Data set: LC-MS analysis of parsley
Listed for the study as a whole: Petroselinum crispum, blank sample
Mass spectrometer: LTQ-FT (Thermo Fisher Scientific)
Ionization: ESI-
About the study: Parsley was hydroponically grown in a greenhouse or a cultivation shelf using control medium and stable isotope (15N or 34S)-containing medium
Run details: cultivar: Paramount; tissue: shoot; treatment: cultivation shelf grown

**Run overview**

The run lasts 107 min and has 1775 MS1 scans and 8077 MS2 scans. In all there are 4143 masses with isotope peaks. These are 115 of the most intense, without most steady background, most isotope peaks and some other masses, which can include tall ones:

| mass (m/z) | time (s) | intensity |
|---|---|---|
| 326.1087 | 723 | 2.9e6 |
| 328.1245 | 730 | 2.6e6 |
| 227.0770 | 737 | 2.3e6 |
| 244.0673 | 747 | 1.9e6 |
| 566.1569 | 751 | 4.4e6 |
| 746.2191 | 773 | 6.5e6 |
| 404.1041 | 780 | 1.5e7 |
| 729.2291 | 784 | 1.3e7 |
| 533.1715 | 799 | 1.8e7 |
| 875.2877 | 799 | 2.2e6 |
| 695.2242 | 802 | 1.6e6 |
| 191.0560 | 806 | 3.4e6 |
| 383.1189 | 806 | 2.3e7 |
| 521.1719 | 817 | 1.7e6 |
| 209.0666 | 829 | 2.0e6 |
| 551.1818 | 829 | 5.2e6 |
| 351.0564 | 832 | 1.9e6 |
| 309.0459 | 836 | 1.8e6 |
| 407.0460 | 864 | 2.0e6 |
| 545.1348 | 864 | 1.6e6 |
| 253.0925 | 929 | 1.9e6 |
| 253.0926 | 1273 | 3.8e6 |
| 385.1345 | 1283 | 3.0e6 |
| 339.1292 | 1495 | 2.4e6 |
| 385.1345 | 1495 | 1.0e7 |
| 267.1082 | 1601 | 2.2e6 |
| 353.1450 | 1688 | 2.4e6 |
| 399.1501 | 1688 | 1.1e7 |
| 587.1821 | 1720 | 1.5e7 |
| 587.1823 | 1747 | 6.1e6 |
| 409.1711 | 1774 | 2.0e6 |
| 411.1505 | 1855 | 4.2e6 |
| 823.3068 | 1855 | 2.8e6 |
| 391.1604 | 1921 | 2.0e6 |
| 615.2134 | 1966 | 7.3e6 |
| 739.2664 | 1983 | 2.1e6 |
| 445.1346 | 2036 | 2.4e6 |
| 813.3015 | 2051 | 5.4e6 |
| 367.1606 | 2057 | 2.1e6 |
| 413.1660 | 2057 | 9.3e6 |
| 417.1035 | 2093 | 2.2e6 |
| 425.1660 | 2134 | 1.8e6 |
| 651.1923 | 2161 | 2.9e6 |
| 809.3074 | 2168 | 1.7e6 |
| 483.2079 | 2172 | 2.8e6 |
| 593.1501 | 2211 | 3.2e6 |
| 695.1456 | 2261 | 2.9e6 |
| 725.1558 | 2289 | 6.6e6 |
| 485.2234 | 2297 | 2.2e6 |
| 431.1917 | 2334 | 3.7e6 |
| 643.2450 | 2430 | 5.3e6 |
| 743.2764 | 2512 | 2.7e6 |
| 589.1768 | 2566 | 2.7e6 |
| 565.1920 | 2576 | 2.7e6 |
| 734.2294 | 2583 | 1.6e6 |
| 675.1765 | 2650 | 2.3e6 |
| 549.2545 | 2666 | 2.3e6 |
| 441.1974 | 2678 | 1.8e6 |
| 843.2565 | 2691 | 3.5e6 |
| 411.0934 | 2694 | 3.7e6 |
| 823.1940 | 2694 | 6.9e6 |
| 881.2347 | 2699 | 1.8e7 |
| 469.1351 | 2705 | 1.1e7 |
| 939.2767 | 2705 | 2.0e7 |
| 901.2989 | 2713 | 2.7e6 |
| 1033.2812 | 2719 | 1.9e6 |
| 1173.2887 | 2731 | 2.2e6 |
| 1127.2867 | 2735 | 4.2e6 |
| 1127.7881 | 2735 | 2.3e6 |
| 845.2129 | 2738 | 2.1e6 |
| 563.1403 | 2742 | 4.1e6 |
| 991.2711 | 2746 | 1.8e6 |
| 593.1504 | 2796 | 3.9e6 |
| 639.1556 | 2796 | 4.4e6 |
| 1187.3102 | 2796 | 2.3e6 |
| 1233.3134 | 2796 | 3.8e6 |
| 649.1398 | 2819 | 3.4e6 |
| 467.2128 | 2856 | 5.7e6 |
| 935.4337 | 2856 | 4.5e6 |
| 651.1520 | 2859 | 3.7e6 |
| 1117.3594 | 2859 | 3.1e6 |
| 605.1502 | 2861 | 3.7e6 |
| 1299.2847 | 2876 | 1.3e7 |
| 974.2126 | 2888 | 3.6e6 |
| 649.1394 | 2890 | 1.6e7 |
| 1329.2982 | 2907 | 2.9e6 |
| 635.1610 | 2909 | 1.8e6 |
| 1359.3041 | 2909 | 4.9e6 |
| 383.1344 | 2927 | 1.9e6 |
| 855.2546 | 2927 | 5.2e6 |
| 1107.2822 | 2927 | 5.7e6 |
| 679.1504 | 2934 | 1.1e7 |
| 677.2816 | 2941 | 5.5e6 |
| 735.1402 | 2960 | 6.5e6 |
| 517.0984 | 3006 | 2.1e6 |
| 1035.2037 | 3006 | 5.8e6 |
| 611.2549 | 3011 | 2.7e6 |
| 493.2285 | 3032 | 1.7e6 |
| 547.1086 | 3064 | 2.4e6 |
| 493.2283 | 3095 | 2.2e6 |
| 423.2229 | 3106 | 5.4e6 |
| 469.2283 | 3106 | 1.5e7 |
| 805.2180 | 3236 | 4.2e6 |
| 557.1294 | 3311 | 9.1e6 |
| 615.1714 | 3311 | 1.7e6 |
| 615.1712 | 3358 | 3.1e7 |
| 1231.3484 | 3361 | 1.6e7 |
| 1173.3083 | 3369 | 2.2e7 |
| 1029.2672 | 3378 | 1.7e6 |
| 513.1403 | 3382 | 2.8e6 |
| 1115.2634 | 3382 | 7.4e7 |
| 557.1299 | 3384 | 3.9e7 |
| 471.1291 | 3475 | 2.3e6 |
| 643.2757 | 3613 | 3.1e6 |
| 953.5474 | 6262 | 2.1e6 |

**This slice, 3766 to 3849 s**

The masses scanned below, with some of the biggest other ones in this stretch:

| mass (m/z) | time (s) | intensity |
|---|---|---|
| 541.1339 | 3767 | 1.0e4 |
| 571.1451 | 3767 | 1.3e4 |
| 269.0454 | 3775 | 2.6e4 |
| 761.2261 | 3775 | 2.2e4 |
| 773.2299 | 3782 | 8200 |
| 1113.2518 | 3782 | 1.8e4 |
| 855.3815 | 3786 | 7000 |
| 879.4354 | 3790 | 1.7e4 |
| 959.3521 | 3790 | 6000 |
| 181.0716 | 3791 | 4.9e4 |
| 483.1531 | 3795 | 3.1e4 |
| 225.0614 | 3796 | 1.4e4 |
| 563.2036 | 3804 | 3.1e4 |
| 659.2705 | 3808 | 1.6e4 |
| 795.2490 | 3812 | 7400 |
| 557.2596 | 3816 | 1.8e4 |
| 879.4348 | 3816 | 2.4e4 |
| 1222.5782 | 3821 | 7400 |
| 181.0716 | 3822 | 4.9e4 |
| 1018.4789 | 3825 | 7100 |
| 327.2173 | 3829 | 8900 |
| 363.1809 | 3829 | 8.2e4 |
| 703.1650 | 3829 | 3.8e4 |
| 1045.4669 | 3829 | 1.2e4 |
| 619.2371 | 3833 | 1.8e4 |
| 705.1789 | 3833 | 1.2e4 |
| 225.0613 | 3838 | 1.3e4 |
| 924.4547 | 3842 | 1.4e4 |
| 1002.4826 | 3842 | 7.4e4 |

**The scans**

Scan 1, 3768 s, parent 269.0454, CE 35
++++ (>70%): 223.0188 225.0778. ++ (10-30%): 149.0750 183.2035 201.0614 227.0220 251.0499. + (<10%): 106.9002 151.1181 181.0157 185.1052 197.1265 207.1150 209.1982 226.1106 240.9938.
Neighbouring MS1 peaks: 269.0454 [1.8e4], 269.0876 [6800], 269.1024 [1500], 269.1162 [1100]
Best ion formula, uncertain: C15H9O5-. Much of the strong signal is not assigned to this ion.

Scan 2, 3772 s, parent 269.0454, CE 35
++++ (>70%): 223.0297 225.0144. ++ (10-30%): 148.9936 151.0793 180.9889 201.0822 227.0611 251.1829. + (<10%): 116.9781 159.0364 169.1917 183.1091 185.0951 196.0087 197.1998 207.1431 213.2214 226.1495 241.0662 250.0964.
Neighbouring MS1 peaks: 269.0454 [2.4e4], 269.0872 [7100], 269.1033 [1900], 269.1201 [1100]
Ion formula C15H9O5-; adduct and structure open. This scan alone may not settle the call. Much of the strong signal is not assigned to this ion.

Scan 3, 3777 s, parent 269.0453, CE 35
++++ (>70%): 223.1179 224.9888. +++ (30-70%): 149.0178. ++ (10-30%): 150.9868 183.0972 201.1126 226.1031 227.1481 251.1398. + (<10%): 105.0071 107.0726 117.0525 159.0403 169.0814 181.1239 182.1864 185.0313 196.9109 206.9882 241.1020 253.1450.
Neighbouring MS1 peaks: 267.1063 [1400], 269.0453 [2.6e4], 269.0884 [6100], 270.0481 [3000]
Best ion formula, uncertain: C15H9O5-. This scan alone may not settle the call. Much of the strong signal is not assigned to this ion.

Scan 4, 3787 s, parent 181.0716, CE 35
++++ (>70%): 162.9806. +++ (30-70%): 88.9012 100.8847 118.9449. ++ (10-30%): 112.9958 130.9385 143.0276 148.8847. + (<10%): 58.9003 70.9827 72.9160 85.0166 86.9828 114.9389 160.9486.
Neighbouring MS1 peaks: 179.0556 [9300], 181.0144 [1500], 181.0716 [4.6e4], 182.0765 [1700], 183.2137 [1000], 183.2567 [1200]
Best ion formula, uncertain: C6H13O6-. Much of the strong signal is not assigned to this ion.

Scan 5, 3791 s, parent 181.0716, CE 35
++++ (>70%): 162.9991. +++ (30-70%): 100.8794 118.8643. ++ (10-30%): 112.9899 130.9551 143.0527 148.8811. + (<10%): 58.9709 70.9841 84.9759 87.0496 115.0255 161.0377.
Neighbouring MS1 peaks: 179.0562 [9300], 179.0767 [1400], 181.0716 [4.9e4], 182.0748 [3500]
Best ion formula, uncertain: C6H13O6-. This scan alone may not settle the call. Much of the strong signal is not assigned to this ion.

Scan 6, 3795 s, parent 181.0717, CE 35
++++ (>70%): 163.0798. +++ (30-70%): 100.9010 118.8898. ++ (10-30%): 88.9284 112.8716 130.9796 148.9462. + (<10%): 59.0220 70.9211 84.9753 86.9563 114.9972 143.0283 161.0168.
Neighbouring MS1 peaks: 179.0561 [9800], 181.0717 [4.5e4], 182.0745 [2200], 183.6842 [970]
Best ion formula, uncertain: C6H13O6-. Much of the strong signal is not assigned to this ion.

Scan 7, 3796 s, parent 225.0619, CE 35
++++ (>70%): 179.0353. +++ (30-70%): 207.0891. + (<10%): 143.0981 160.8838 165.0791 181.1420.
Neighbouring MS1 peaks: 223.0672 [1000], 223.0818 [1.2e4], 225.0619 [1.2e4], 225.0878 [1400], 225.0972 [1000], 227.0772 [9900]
Best ion formula, uncertain: C7H13O8-. Another ion of the same compound would help confirm this. Much of the strong signal is not assigned to this ion.

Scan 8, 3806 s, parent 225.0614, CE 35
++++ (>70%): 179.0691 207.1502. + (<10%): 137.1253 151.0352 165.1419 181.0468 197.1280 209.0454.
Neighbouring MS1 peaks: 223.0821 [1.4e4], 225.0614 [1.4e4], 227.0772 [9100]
Best ion formula, uncertain: C7H13O8-. Another ion of the same compound would help confirm this. Much of the strong signal is not assigned to this ion.

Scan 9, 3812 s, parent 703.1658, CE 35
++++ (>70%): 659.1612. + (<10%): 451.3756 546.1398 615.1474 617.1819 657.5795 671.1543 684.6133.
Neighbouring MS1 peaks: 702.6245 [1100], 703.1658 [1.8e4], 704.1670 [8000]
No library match. Candidate ion formulas, none certain: C47H25F2N2OS- 0.10.

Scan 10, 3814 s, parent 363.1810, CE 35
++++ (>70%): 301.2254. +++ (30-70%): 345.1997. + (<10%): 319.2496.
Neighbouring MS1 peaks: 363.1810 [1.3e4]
Best ion formula, uncertain: C20H27O6-. Much of the strong signal is not assigned to this ion.

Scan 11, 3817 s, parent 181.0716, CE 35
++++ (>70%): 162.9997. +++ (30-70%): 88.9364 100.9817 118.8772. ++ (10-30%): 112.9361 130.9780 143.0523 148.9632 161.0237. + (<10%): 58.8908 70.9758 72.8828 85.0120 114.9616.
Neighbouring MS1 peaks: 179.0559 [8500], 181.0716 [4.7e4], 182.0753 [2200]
Best ion formula, uncertain: C6H13O6-. Much of the strong signal is not assigned to this ion.

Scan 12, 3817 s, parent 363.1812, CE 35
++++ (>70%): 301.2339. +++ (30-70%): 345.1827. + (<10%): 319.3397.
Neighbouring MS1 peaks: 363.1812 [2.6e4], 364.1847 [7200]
Best ion formula, uncertain: C20H27O6-. Much of the strong signal is not assigned to this ion.

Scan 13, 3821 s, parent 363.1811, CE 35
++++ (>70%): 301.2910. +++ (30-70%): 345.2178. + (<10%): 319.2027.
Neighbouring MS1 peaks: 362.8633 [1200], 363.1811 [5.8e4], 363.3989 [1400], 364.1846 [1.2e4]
Best ion formula, uncertain: C20H27O6-. Much of the strong signal is not assigned to this ion.

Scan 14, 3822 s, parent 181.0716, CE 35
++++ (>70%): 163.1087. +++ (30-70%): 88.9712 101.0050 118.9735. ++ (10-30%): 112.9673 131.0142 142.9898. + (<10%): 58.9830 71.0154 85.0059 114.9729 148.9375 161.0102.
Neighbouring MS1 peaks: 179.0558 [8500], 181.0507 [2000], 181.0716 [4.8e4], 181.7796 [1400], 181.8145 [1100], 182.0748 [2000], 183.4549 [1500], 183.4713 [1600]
Best ion formula, uncertain: C6H13O6-. Much of the strong signal is not assigned to this ion.

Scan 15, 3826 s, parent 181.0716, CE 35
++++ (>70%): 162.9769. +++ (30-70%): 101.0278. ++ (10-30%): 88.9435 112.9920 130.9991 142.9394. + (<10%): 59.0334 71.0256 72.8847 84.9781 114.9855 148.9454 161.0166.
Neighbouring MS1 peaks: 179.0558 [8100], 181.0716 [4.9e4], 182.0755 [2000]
Best ion formula, uncertain: C6H13O6-. Much of the strong signal is not assigned to this ion.

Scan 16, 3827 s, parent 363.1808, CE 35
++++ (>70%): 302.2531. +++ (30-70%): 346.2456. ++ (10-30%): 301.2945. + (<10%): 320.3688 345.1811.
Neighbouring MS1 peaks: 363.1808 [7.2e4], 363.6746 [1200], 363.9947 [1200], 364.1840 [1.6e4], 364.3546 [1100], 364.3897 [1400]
Ion formula C20H27O6-; adduct and structure open. This scan alone may not settle the call. Much of the strong signal is not assigned to this ion.

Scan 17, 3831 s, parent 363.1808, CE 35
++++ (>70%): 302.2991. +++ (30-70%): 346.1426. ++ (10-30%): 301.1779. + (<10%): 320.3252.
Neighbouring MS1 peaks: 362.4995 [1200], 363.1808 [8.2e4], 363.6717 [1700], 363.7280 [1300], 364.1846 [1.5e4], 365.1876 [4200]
Best ion formula, uncertain: C20H27O6-. Much of the strong signal is not assigned to this ion.

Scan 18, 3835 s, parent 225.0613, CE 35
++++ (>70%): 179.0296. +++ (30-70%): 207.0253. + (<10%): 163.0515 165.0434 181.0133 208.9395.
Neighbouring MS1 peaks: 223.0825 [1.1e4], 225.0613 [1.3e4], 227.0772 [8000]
Best ion formula, uncertain: C7H13O8-. Another ion of the same compound would help confirm this. Much of the strong signal is not assigned to this ion.

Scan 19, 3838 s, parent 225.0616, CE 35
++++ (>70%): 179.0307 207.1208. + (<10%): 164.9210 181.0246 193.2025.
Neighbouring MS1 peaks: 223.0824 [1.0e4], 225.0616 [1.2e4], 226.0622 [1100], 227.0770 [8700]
Best ion formula, uncertain: C7H13O8-. Another ion of the same compound would help confirm this. Much of the strong signal is not assigned to this ion.

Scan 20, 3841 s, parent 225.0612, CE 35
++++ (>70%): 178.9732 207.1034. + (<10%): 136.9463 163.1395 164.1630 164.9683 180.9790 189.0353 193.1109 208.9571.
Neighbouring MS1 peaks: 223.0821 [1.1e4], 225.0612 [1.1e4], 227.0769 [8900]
Ion formula C7H13O8-; adduct and structure open. This scan alone may not settle the call. Much of the strong signal is not assigned to this ion.

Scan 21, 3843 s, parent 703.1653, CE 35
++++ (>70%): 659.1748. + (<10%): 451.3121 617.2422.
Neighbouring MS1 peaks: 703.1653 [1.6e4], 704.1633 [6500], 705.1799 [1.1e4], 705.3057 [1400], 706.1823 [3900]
Best ion formula, uncertain: C36H31O15-. This scan alone may not settle the call. Confidence 0.72.

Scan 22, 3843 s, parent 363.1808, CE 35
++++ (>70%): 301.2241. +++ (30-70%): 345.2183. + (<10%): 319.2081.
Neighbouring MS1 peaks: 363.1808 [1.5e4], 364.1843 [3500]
Best ion formula, uncertain: C20H27O6-. This scan alone may not settle the call. Much of the strong signal is not assigned to this ion.

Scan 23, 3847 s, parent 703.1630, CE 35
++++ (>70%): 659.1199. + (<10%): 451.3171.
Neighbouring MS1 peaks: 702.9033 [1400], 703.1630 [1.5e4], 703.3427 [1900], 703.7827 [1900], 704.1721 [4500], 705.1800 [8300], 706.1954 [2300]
Best ion formula, uncertain: C36H31O15-. This scan alone may not settle the call. Much of the strong signal is not assigned to this ion.

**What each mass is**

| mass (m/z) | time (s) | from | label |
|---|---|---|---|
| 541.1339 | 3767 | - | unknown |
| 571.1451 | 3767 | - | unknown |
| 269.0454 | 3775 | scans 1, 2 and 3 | tentatively C15H9O5- (the spectrum may be mixed) |
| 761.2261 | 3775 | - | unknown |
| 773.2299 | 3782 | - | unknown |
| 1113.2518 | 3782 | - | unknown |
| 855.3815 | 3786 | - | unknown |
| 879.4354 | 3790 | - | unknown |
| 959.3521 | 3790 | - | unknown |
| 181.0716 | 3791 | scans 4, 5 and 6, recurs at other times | tentatively C6H13O6- (the spectrum may be mixed) (perhaps background, or a peak's tail) |
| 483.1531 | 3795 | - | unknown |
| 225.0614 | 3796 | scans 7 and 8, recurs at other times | tentatively C7H13O8- (the spectrum may be mixed) (perhaps background, or a peak's tail) |
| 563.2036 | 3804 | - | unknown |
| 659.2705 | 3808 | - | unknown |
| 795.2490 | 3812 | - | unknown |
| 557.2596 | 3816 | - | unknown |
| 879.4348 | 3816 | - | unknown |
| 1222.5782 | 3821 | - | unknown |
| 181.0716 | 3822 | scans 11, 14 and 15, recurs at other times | tentatively C6H13O6- (the spectrum may be mixed) (perhaps background, or a peak's tail) |
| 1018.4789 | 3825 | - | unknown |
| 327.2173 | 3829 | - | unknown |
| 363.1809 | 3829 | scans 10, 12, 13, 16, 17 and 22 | tentatively C20H27O6- (the spectrum may be mixed) |
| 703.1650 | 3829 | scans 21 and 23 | tentatively C36H31O15- |
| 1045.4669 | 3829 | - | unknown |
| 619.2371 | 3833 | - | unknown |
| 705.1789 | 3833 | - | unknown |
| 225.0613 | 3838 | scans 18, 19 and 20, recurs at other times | tentatively C7H13O8- (the spectrum may be mixed) (perhaps background, or a peak's tail) |
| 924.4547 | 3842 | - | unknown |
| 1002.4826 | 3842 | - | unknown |